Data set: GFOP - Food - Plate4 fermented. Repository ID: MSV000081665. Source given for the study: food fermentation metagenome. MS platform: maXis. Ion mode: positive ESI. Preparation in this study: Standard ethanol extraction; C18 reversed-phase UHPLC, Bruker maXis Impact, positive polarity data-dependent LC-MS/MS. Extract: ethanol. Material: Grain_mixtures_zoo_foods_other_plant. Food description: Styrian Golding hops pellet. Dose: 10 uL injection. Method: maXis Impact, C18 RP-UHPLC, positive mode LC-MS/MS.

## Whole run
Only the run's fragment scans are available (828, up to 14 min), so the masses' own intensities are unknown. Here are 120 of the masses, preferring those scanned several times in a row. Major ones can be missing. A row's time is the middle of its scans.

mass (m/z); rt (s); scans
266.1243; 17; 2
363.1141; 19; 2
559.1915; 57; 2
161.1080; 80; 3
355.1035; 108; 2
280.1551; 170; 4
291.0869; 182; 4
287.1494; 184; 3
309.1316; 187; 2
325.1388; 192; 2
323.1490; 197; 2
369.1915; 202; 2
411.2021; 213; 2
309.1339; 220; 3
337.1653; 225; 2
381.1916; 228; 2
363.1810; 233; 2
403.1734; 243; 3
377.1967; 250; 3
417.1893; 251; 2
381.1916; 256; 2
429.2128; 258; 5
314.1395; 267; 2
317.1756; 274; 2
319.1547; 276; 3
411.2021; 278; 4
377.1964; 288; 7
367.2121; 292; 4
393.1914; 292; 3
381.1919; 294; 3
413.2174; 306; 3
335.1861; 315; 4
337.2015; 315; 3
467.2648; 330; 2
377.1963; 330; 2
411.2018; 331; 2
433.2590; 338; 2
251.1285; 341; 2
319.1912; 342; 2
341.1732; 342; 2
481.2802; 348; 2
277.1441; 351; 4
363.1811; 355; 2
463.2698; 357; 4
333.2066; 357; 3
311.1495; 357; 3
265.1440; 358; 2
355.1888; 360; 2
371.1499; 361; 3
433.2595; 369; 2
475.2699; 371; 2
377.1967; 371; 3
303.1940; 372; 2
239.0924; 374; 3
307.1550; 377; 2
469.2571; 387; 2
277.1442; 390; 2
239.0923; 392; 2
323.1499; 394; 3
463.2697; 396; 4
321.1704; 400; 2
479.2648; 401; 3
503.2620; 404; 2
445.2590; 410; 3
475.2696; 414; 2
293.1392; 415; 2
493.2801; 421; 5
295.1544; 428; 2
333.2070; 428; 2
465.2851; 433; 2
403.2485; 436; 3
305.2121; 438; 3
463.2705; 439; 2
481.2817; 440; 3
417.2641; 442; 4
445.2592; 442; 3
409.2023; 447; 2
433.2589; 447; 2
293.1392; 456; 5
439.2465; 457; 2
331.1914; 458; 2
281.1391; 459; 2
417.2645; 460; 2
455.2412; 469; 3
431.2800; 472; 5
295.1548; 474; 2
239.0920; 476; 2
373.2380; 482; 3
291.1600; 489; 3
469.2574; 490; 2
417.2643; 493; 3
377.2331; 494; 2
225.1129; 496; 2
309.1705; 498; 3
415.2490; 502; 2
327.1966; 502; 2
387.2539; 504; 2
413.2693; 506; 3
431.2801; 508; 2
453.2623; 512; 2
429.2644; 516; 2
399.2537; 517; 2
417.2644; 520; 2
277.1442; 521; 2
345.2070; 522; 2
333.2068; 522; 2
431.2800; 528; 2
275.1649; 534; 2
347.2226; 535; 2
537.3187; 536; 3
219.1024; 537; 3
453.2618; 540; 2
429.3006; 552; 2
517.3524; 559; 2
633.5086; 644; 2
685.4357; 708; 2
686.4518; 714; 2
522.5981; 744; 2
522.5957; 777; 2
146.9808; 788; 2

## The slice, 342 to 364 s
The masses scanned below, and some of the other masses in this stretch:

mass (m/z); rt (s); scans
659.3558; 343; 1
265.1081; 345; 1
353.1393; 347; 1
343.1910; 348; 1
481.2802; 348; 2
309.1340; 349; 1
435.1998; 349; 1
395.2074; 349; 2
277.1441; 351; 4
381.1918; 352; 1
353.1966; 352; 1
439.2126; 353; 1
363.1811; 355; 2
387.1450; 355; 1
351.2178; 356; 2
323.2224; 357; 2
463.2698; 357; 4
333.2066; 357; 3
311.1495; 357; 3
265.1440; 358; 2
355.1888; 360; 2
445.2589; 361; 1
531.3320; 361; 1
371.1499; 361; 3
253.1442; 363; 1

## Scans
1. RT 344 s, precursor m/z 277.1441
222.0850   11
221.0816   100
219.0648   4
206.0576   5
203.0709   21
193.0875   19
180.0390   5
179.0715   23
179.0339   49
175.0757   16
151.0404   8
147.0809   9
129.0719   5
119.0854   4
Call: Ion C16H21O4+, likely [M+H]+ of C16H20O4; structure open.
Peak formulas, by exact mass: 221.0816 = C12H13O4+ loss of C4H8; 203.0709 = C12H11O3+ loss of C4H10O; 193.0875 = C11H13O3+ loss of C5H8O; 179.0715 = C10H11O3+ loss of C6H10O; 179.0339 = C9H7O4+ loss of C7H14; 175.0757 = C11H11O2+ loss of C5H10O2; 151.0404 = C8H7O3+ loss of C8H14O; 147.0809 = C10H11O+ loss of C6H10O3; 119.0854 = C9H11+ loss of C7H10O4

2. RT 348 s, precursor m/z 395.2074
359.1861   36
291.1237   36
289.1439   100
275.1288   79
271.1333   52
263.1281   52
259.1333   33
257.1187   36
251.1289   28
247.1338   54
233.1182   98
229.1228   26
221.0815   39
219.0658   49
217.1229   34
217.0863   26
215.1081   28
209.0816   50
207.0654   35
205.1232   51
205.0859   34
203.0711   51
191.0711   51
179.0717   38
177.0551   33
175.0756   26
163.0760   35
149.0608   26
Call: Ion C21H31O7+, likely [M+H]+ of C21H30O7; structure open.
Peak formulas, by exact mass: 359.1861 = C21H27O5+ loss of 2 H2O; 291.1237 = C16H19O5+ loss of C5H12O2; 289.1439 = C17H21O4+ loss of C4H10O3; 275.1288 = C16H19O4+ loss of C5H12O3; 263.1281 = C15H19O4+ loss of C6H12O3; 259.1333 = C16H19O3+ loss of C5H12O4; 251.1289 = C14H19O4+ loss of C7H12O3; 247.1338 = C15H19O3+ loss of C6H12O4; 233.1182 = C14H17O3+ loss of C7H14O4; 229.1228 = C15H17O2+ loss of C6H14O5; 221.0815 = C12H13O4+ loss of C9H18O3; 219.0658 = C12H11O4+ loss of C9H20O3; 217.1229 = C14H17O2+ loss of C7H14O5; 217.0863 = C13H13O3+ loss of C8H18O4; 215.1081 = C14H15O2+ loss of C7H16O5; 209.0816 = C11H13O4+ loss of C10H18O3; 207.0654 = C11H11O4+ loss of C10H20O3; 205.1232 = C13H17O2+ loss of C8H14O5; 205.0859 = C12H13O3+ loss of C9H18O4; 203.0711 = C12H11O3+ loss of C9H20O4; 191.0711 = C11H11O3+; 179.0717 = C10H11O3+; 177.0551 = C10H9O3+; 175.0756 = C11H11O2+; 163.0760 = C10H11O2+; 149.0608 = C9H9O2+

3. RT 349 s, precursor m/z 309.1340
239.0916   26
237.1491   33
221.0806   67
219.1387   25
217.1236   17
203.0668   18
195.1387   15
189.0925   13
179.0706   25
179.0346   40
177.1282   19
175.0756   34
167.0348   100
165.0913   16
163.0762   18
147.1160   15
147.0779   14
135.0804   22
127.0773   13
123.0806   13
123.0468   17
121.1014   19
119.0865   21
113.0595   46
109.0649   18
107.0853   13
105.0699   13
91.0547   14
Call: Best ion formula, uncertain: C16H21O6+.
Peak formulas, by exact mass: 239.0916 = C12H15O5+ loss of C4H6O; 237.1491 = C14H21O3+ loss of C2O3; 219.1387 = C14H19O2+ loss of C2H2O4; 217.1236 = C14H17O2+ loss of C2H4O4; 195.1387 = C12H19O2+ loss of C4H2O4; 189.0925 = C12H13O2+ loss of C4H8O4; 179.0706 = C10H11O3+ loss of C6H10O3; 179.0346 = C9H7O4+ loss of C7H14O2; 177.1282 = C12H17O+ loss of C4H4O5; 175.0756 = C11H11O2+ loss of C5H10O4; 167.0348 = C8H7O4+ loss of C8H14O2; 165.0913 = C10H13O2+ loss of C6H8O4; 163.0762 = C10H11O2+ loss of C6H10O4; 135.0804 = C9H11O+ loss of C7H10O5; 123.0806 = C8H11O+ loss of C8H10O5; 121.1014 = C9H13+ loss of C7H8O6; 119.0865 = C9H11+ loss of C7H10O6; 113.0595 = C6H9O2+ loss of C10H12O4; 109.0649 = C7H9O+; 107.0853 = C8H11+; 105.0699 = C8H9+; 91.0547 = C7H7+

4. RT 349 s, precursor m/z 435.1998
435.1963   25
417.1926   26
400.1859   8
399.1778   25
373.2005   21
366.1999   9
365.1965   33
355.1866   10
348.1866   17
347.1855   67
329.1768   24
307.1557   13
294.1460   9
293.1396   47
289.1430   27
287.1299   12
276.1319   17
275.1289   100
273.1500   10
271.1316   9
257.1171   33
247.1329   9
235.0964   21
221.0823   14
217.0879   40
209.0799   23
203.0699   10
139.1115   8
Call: Best ion formula, uncertain: C21H32NaO8+.
Peak formulas, by exact mass: 435.1963 = C21H32NaO8+ (precursor); 417.1926 = C21H30NaO7+ loss of H2O; 373.2005 = C20H30NaO5+ loss of CH2O3; 329.1768 = C20H25O4+; 307.1557 = C17H23O5+ loss of C4H9NaO3; 293.1396 = C16H21O5+ loss of C5H11NaO3; 289.1430 = C15H22NaO4+ loss of C6H10O4; 275.1289 = C16H19O4+; 273.1500 = C17H21O3+; 271.1316 = C15H20NaO3+ loss of C6H12O5; 257.1171 = C14H18NaO3+ loss of C7H14O5; 235.0964 = C11H16NaO4+; 221.0823 = C12H13O4+; 217.0879 = C13H13O3+; 209.0799 = C9H14NaO4+; 203.0699 = C10H12NaO3+; 139.1115 = C9H15O+

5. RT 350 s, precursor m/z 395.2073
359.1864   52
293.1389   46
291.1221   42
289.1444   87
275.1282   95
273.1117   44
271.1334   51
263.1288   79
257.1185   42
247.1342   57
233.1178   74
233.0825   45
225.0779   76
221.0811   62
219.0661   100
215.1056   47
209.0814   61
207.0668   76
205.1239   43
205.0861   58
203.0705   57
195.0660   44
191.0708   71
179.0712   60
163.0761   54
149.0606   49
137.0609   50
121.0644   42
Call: Ion formula C21H31O7+; adduct and structure open.
Peak formulas, by exact mass: 359.1864 = C21H27O5+ loss of 2 H2O; 293.1389 = C16H21O5+ loss of C5H10O2; 289.1444 = C17H21O4+ loss of C4H10O3; 275.1282 = C16H19O4+ loss of C5H12O3; 263.1288 = C15H19O4+ loss of C6H12O3; 247.1342 = C15H19O3+ loss of C6H12O4; 233.1178 = C14H17O3+ loss of C7H14O4; 233.0825 = C13H13O4+ loss of C8H18O3; 225.0779 = C11H13O5+ loss of C10H18O2; 221.0811 = C12H13O4+ loss of C9H18O3; 219.0661 = C12H11O4+ loss of C9H20O3; 209.0814 = C11H13O4+ loss of C10H18O3; 207.0668 = C11H11O4+ loss of C10H20O3; 205.1239 = C13H17O2+ loss of C8H14O5; 205.0861 = C12H13O3+ loss of C9H18O4; 203.0705 = C12H11O3+ loss of C9H20O4; 195.0660 = C10H11O4+; 191.0708 = C11H11O3+; 179.0712 = C10H11O3+; 163.0761 = C10H11O2+; 149.0606 = C9H9O2+; 137.0609 = C8H9O2+; 121.0644 = C8H9O+

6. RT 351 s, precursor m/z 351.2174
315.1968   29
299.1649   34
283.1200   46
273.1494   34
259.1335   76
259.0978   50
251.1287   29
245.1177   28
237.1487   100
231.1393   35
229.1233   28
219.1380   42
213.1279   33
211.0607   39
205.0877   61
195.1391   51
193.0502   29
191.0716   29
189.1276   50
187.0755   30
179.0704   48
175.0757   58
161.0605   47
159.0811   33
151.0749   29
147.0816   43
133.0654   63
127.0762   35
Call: Ion C20H31O5+, likely [M+H]+ of C20H30O5; structure open.
Peak formulas, by exact mass: 315.1968 = C20H27O3+ loss of 2 H2O; 299.1649 = C19H23O3+; 273.1494 = C17H21O3+; 251.1287 = C14H19O4+ loss of C6H12O; 237.1487 = C14H21O3+ loss of C6H10O2; 231.1393 = C15H19O2+ loss of C5H12O3; 219.1380 = C14H19O2+ loss of C6H12O3; 211.0607 = C10H11O5+ loss of C10H20; 205.0877 = C12H13O3+ loss of C8H18O2; 195.1391 = C12H19O2+ loss of C8H12O3; 193.0502 = C10H9O4+ loss of C10H22O; 191.0716 = C11H11O3+ loss of C9H20O2; 189.1276 = C13H17O+ loss of C7H14O4; 187.0755 = C12H11O2+; 179.0704 = C10H11O3+ loss of C10H20O2; 175.0757 = C11H11O2+ loss of C9H20O3; 161.0605 = C10H9O2+ loss of C10H22O3; 159.0811 = C11H11O+ loss of C9H20O4; 147.0816 = C10H11O+; 133.0654 = C9H9O+; 127.0762 = C7H11O2+

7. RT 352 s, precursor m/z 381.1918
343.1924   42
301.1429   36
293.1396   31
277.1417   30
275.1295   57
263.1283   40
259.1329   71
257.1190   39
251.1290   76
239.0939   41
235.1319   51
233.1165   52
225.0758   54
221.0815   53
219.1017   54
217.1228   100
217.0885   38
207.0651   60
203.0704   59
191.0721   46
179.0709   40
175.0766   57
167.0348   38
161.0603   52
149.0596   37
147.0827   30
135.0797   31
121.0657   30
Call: Ion C20H29O7+, likely [M+H]+ of C20H28O7; structure open.
Peak formulas, by exact mass: 293.1396 = C16H21O5+ loss of C4H8O2; 275.1295 = C16H19O4+ loss of C4H10O3; 263.1283 = C15H19O4+ loss of C5H10O3; 259.1329 = C16H19O3+ loss of C4H10O4; 251.1290 = C14H19O4+ loss of C6H10O3; 225.0758 = C11H13O5+ loss of C9H16O2; 221.0815 = C12H13O4+ loss of C8H16O3; 219.1017 = C13H15O3+ loss of C7H14O4; 217.1228 = C14H17O2+ loss of C6H12O5; 207.0651 = C11H11O4+ loss of C9H18O3; 203.0704 = C12H11O3+ loss of C8H18O4; 191.0721 = C11H11O3+ loss of C9H18O4; 179.0709 = C10H11O3+; 175.0766 = C11H11O2+; 167.0348 = C8H7O4+; 161.0603 = C10H9O2+; 149.0596 = C9H9O2+; 121.0657 = C8H9O+

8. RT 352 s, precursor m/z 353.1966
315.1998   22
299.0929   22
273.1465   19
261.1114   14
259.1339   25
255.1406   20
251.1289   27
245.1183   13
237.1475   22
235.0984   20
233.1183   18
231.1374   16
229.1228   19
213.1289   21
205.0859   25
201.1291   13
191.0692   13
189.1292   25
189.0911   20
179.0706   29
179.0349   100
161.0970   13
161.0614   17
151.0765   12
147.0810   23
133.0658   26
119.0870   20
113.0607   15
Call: Best ion formula, uncertain: C19H29O6+.
Peak formulas, by exact mass: 259.1339 = C16H19O3+; 251.1289 = C14H19O4+ loss of C5H10O2; 235.0984 = C13H15O4+ loss of C6H14O2; 233.1183 = C14H17O3+ loss of C5H12O3; 205.0859 = C12H13O3+ loss of C7H16O3; 201.1291 = C14H17O+ loss of C5H12O5; 189.1292 = C13H17O+ loss of C6H12O5; 189.0911 = C12H13O2+ loss of C7H16O4; 179.0706 = C10H11O3+ loss of C9H18O3; 179.0349 = C9H7O4+ loss of C10H22O2; 161.0970 = C11H13O+ loss of C8H16O5; 161.0614 = C10H9O2+ loss of C9H20O4; 151.0765 = C9H11O2+; 147.0810 = C10H11O+; 133.0658 = C9H9O+; 119.0870 = C9H11+; 113.0607 = C6H9O2+

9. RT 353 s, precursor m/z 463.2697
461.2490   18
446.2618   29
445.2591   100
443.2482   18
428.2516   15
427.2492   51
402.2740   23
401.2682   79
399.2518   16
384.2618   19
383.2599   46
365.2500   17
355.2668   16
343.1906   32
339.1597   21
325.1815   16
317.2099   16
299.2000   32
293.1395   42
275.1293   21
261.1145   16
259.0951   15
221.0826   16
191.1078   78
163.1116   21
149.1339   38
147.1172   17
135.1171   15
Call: Best ion formula, uncertain: C26H39O7+.
Peak formulas, by exact mass: 445.2591 = C26H37O6+ loss of H2O; 427.2492 = C26H35O5+ loss of 2 H2O; 383.2599 = C25H35O3+ loss of CH4O4; 365.2500 = C25H33O2+; 355.2668 = C24H35O2+ loss of C2H4O5; 343.1906 = C21H27O4+ loss of C5H12O3; 293.1395 = C16H21O5+ loss of C10H18O2; 275.1293 = C16H19O4+ loss of C10H20O3; 261.1145 = C15H17O4+; 221.0826 = C12H13O4+; 191.1078 = C12H15O2+; 163.1116 = C11H15O+; 149.1339 = C11H17+; 147.1172 = C11H15+; 135.1171 = C10H15+

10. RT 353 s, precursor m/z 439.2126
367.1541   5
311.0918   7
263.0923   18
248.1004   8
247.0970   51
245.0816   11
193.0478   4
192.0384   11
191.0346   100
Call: Ion C26H31O6+, likely [M+H]+ of C26H30O6; structure open.
Peak formulas, by exact mass: 367.1541 = C22H23O5+ loss of C4H8O; 311.0918 = C18H15O5+ loss of C8H16O; 263.0923 = C14H15O5+ loss of C12H16O; 247.0970 = C14H15O4+ loss of C12H16O2; 245.0816 = C14H13O4+ loss of C12H18O2; 191.0346 = C10H7O4+

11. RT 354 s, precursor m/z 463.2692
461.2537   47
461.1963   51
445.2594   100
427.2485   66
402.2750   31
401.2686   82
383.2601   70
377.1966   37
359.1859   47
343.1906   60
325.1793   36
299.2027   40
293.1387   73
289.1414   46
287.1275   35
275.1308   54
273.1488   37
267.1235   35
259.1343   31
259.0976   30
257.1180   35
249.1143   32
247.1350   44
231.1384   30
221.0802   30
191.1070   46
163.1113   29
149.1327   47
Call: Best ion formula, uncertain: C26H39O7+.
Peak formulas, by exact mass: 445.2594 = C26H37O6+ loss of H2O; 427.2485 = C26H35O5+ loss of 2 H2O; 401.2686 = C25H37O4+ loss of CH2O3; 383.2601 = C25H35O3+ loss of CH4O4; 377.1966 = C21H29O6+ loss of C5H10O; 359.1859 = C21H27O5+ loss of C5H12O2; 343.1906 = C21H27O4+ loss of C5H12O3; 299.2027 = C20H27O2+ loss of C6H12O5; 293.1387 = C16H21O5+ loss of C10H18O2; 273.1488 = C17H21O3+ loss of C9H18O4; 267.1235 = C14H19O5+ loss of C12H20O2; 259.1343 = C16H19O3+; 259.0976 = C15H15O4+; 257.1180 = C16H17O3+; 249.1143 = C14H17O4+; 247.1350 = C15H19O3+; 231.1384 = C15H19O2+; 191.1070 = C12H15O2+; 149.1327 = C11H17+

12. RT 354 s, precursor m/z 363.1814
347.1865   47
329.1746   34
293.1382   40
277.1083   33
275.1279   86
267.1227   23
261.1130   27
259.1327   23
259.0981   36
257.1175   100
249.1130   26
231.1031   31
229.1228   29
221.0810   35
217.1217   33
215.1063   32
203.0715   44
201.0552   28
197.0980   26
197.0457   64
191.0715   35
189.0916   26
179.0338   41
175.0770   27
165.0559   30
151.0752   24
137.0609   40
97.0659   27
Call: Ion formula C20H27O6+; adduct and structure open.
Peak formulas, by exact mass: 277.1083 = C15H17O5+ loss of C5H10O; 275.1279 = C16H19O4+ loss of C4H8O2; 267.1227 = C14H19O5+ loss of C6H8O; 261.1130 = C15H17O4+ loss of C5H10O2; 259.0981 = C15H15O4+ loss of C5H12O2; 257.1175 = C16H17O3+ loss of C4H10O3; 249.1130 = C14H17O4+ loss of C6H10O2; 231.1031 = C14H15O3+ loss of C6H12O3; 229.1228 = C15H17O2+ loss of C5H10O4; 221.0810 = C12H13O4+ loss of C8H14O2; 203.0715 = C12H11O3+ loss of C8H16O3; 201.0552 = C12H9O3+ loss of C8H18O3; 197.0980 = C14H13O+ loss of C6H14O5; 197.0457 = C9H9O5+ loss of C11H18O; 191.0715 = C11H11O3+ loss of C9H16O3; 189.0916 = C12H13O2+ loss of C8H14O4; 179.0338 = C9H7O4+ loss of C11H20O2; 175.0770 = C11H11O2+ loss of C9H16O4; 165.0559 = C9H9O3+ loss of C11H18O3; 151.0752 = C9H11O2+; 137.0609 = C8H9O2+; 97.0659 = C6H9O+

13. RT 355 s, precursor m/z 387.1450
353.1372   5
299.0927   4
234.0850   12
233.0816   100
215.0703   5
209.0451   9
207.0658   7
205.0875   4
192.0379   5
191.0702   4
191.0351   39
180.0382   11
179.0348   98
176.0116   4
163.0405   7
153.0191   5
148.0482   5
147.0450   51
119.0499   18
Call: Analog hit: 1-[3-[(2R)-2-hydroperoxy-3-methylbut-3-enyl]-2-hydroxy-4-methoxyphenyl]-3-(4-hydroxyphenyl)prop-2-en-1-one | C=C(C)C(Cc1c(OC)ccc(C(=O)C=Cc2ccc(O)cc2)c1O)OO | [M+H]+ | delta +15.9949 | +O. So [M+H]+ of C21H22O7. The formula is firmer than the structure.
Peak formulas, by exact mass: 299.0927 = C17H15O5+ loss of C4H8O2; 233.0816 = C13H13O4+ loss of C8H10O3; 215.0703 = C13H11O3+ loss of C8H12O4; 209.0451 = C10H9O5+ loss of C11H14O2; 207.0658 = C11H11O4+ loss of C10H12O3; 191.0702 = C11H11O3+ loss of C10H12O4; 191.0351 = C10H7O4+ loss of C11H16O3; 179.0348 = C9H7O4+; 163.0405 = C9H7O3+; 153.0191 = C7H5O4+; 147.0450 = C9H7O2+; 119.0499 = C8H7O+

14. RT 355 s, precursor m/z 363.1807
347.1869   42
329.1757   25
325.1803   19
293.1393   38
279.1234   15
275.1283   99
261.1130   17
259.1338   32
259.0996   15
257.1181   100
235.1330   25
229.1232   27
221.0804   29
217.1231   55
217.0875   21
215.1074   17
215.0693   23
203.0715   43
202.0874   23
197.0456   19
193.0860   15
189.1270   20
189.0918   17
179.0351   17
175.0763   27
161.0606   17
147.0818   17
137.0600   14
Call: Ion formula C20H27O6+; adduct and structure open.
Peak formulas, by exact mass: 293.1393 = C16H21O5+ loss of C4H6O; 279.1234 = C15H19O5+ loss of C5H8O; 275.1283 = C16H19O4+ loss of C4H8O2; 261.1130 = C15H17O4+ loss of C5H10O2; 259.1338 = C16H19O3+ loss of C4H8O3; 257.1181 = C16H17O3+ loss of C4H10O3; 235.1330 = C14H19O3+ loss of C6H8O3; 229.1232 = C15H17O2+ loss of C5H10O4; 217.1231 = C14H17O2+ loss of C6H10O4; 217.0875 = C13H13O3+ loss of C7H14O3; 215.1074 = C14H15O2+ loss of C6H12O4; 203.0715 = C12H11O3+ loss of C8H16O3; 197.0456 = C9H9O5+ loss of C11H18O; 193.0860 = C11H13O3+ loss of C9H14O3; 189.0918 = C12H13O2+ loss of C8H14O4; 179.0351 = C9H7O4+ loss of C11H20O2; 175.0763 = C11H11O2+ loss of C9H16O4; 161.0606 = C10H9O2+; 147.0818 = C10H11O+; 137.0600 = C8H9O2+

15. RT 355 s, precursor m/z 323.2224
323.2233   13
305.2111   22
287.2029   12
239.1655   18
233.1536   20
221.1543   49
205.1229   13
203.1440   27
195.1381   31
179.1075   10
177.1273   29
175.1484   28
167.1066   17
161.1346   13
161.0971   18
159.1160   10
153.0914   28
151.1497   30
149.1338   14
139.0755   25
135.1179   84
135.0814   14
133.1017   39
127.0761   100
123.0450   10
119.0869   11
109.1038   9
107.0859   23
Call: Ion C19H31O4+, likely [M+H]+ of C19H30O4; structure open.
Peak formulas, by exact mass: 323.2233 = C19H31O4+ (precursor); 305.2111 = C19H29O3+ loss of H2O; 287.2029 = C19H27O2+ loss of 2 H2O; 239.1655 = C14H23O3+ loss of C5H8O; 233.1536 = C15H21O2+ loss of C4H10O2; 221.1543 = C14H21O2+ loss of C5H10O2; 205.1229 = C13H17O2+ loss of C6H14O2; 203.1440 = C14H19O+ loss of C5H12O3; 195.1381 = C12H19O2+ loss of C7H12O2; 179.1075 = C11H15O2+ loss of C8H16O2; 177.1273 = C12H17O+ loss of C7H14O3; 175.1484 = C13H19+ loss of C6H12O4; 167.1066 = C10H15O2+ loss of C9H16O2; 161.0971 = C11H13O+ loss of C8H18O3; 153.0914 = C9H13O2+ loss of C10H18O2; 151.1497 = C11H19+ loss of C8H12O4; 149.1338 = C11H17+ loss of C8H14O4; 139.0755 = C8H11O2+ loss of C11H20O2; 135.1179 = C10H15+ loss of C9H16O4; 135.0814 = C9H11O+ loss of C10H20O3; 133.1017 = C10H13+ loss of C9H18O4; 127.0761 = C7H11O2+ loss of C12H20O2; 123.0450 = C7H7O2+; 119.0869 = C9H11+; 107.0859 = C8H11+

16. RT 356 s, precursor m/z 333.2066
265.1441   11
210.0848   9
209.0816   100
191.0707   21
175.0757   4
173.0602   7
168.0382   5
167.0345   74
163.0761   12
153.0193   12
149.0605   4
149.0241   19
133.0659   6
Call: Ion C20H29O4+, likely [M+H]+ of C20H28O4; structure open.
Ranked candidates for C20H28O4 [M+H]+: Hulupone, CC(C)=CCC1(CC=C(C)C)C(=O)C(O)=C(C(=O)CC(C)C)C1=O: 11%; CCC(C)C(=O)C1=C(O)C(=O)C(CC=C(C)C)(CC=C(C)C)C1=O: 9%; something else: 80%
Peak formulas, by exact mass: 265.1441 = C15H21O4+ loss of C5H8; 209.0816 = C11H13O4+ loss of C9H16; 191.0707 = C11H11O3+ loss of C9H18O; 175.0757 = C11H11O2+ loss of C9H18O2; 173.0602 = C11H9O2+ loss of C9H20O2; 167.0345 = C8H7O4+ loss of C12H22; 163.0761 = C10H11O2+ loss of C10H18O2; 153.0193 = C7H5O4+ loss of C13H24; 149.0605 = C9H9O2+ loss of C11H20O2; 149.0241 = C8H5O3+ loss of C12H24O; 133.0659 = C9H9O+

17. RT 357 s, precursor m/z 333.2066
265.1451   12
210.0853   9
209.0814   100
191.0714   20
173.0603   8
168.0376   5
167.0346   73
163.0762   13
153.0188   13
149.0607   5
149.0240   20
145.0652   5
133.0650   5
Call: Ion C20H29O4+, likely [M+H]+ of C20H28O4; structure open.
Ranked candidates for C20H28O4 [M+H]+: Hulupone, CC(C)=CCC1(CC=C(C)C)C(=O)C(O)=C(C(=O)CC(C)C)C1=O: 11%; CCC(C)C(=O)C1=C(O)C(=O)C(CC=C(C)C)(CC=C(C)C)C1=O: 9%; something else: 80%
Peak formulas, by exact mass: 265.1451 = C15H21O4+ loss of C5H8; 209.0814 = C11H13O4+ loss of C9H16; 191.0714 = C11H11O3+ loss of C9H18O; 173.0603 = C11H9O2+ loss of C9H20O2; 167.0346 = C8H7O4+ loss of C12H22; 163.0762 = C10H11O2+ loss of C10H18O2; 153.0188 = C7H5O4+ loss of C13H24; 149.0607 = C9H9O2+ loss of C11H20O2; 149.0240 = C8H5O3+ loss of C12H24O; 145.0652 = C10H9O+ loss of C10H20O3; 133.0650 = C9H9O+

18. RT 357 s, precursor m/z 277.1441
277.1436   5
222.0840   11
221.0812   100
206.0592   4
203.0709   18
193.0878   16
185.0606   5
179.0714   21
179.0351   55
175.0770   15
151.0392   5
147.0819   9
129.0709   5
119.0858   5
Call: Ion formula C16H21O4+; adduct and structure open.
Peak formulas, by exact mass: 277.1436 = C16H21O4+ (precursor); 221.0812 = C12H13O4+ loss of C4H8; 203.0709 = C12H11O3+ loss of C4H10O; 193.0878 = C11H13O3+ loss of C5H8O; 179.0714 = C10H11O3+ loss of C6H10O; 179.0351 = C9H7O4+ loss of C7H14; 175.0770 = C11H11O2+ loss of C5H10O2; 151.0392 = C8H7O3+ loss of C8H14O; 147.0819 = C10H11O+ loss of C6H10O3; 129.0709 = C10H9+ loss of C6H12O4; 119.0858 = C9H11+ loss of C7H10O4

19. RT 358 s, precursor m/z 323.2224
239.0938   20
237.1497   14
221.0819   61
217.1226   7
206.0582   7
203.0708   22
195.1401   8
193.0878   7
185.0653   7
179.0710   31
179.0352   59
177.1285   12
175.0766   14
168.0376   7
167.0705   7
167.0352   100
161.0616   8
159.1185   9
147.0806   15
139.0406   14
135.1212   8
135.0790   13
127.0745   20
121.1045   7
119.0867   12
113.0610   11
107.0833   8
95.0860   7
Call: Best ion formula, uncertain: C19H31O4+.
Peak formulas, by exact mass: 237.1497 = C14H21O3+ loss of C5H10O; 193.0878 = C11H13O3+ loss of C8H18O; 179.0710 = C10H11O3+ loss of C9H20O; 177.1285 = C12H17O+ loss of C7H14O3; 175.0766 = C11H11O2+; 167.0705 = C9H11O3+ loss of C10H20O; 167.0352 = C8H7O4+ loss of C11H24; 159.1185 = C12H15+ loss of C7H16O4; 147.0806 = C10H11O+ loss of C9H20O3; 139.0406 = C7H7O3+ loss of C12H24O; 119.0867 = C9H11+; 113.0610 = C6H9O2+; 95.0860 = C7H11+

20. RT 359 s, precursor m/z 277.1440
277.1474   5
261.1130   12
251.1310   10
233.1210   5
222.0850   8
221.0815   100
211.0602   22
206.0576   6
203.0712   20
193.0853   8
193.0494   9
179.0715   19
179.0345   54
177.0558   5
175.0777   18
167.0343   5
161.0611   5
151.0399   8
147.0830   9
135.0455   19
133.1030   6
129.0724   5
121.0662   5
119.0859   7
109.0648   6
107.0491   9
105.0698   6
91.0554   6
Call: Ion C16H21O4+, likely [M+H]+ of C16H20O4; structure open.
Peak formulas, by exact mass: 277.1474 = C16H21O4+ (precursor); 261.1130 = C15H17O4+ loss of CH4; 221.0815 = C12H13O4+ loss of C4H8; 203.0712 = C12H11O3+ loss of C4H10O; 179.0715 = C10H11O3+ loss of C6H10O; 179.0345 = C9H7O4+ loss of C7H14; 177.0558 = C10H9O3+ loss of C6H12O; 167.0343 = C8H7O4+ loss of C8H14; 161.0611 = C10H9O2+ loss of C6H12O2; 151.0399 = C8H7O3+ loss of C8H14O; 135.0455 = C8H7O2+ loss of C8H14O2; 121.0662 = C8H9O+ loss of C8H12O3; 119.0859 = C9H11+ loss of C7H10O4; 109.0648 = C7H9O+ loss of C9H12O3; 107.0491 = C7H7O+ loss of C9H14O3; 105.0698 = C8H9+ loss of C8H12O4; 91.0554 = C7H7+ loss of C9H14O4

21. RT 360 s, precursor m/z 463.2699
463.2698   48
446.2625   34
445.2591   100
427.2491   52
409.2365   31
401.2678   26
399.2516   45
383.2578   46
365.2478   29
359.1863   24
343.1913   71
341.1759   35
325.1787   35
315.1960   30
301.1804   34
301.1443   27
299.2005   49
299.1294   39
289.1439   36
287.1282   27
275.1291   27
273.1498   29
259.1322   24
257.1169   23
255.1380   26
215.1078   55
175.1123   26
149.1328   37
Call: Best ion formula, uncertain: C26H39O7+.
Peak formulas, by exact mass: 463.2698 = C26H39O7+ (precursor); 445.2591 = C26H37O6+ loss of H2O; 427.2491 = C26H35O5+ loss of 2 H2O; 365.2478 = C25H33O2+; 359.1863 = C21H27O5+ loss of C5H12O2; 343.1913 = C21H27O4+ loss of C5H12O3; 315.1960 = C20H27O3+ loss of C6H12O4; 301.1804 = C19H25O3+ loss of C7H14O4; 301.1443 = C18H21O4+ loss of C8H18O3; 299.2005 = C20H27O2+ loss of C6H12O5; 289.1439 = C17H21O4+ loss of C9H18O3; 287.1282 = C17H19O4+ loss of C9H20O3; 275.1291 = C16H19O4+ loss of C10H20O3; 273.1498 = C17H21O3+ loss of C9H18O4; 255.1380 = C17H19O2+; 215.1078 = C14H15O2+; 175.1123 = C12H15O+; 149.1328 = C11H17+

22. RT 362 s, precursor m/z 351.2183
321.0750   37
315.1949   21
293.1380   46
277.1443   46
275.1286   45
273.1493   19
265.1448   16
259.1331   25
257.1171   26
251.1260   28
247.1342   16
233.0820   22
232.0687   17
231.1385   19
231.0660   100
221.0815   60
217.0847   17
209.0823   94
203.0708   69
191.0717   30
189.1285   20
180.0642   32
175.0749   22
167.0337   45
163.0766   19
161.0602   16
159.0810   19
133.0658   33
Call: Ion C20H31O5+, likely [M+H]+ of C20H30O5; structure open.

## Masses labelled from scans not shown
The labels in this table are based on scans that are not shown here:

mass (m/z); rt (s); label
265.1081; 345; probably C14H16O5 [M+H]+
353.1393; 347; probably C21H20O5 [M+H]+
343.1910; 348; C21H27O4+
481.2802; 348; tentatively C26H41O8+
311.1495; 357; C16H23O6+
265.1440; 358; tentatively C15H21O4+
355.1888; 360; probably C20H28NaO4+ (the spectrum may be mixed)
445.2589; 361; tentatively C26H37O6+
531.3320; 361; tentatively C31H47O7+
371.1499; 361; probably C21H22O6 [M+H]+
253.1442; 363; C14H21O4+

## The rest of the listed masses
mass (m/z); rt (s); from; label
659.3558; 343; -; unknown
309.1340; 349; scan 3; tentatively C16H21O6+
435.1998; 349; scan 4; tentatively C21H32NaO8+
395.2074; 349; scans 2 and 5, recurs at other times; probably C21H30O7 [M+H]+ (perhaps background, or a peak's tail)
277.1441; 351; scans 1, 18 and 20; probably C16H20O4 [M+H]+
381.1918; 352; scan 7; probably C20H28O7 [M+H]+
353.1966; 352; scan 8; tentatively C19H29O6+
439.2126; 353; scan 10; probably C26H30O6 [M+H]+
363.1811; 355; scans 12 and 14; C20H27O6+
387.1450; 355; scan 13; probably C21H22O7 [M+H]+
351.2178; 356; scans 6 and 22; probably C20H30O5 [M+H]+
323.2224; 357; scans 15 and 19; probably C19H30O4 [M+H]+
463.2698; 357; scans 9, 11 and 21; tentatively C26H39O7+
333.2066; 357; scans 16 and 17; probably C20H28O4 [M+H]+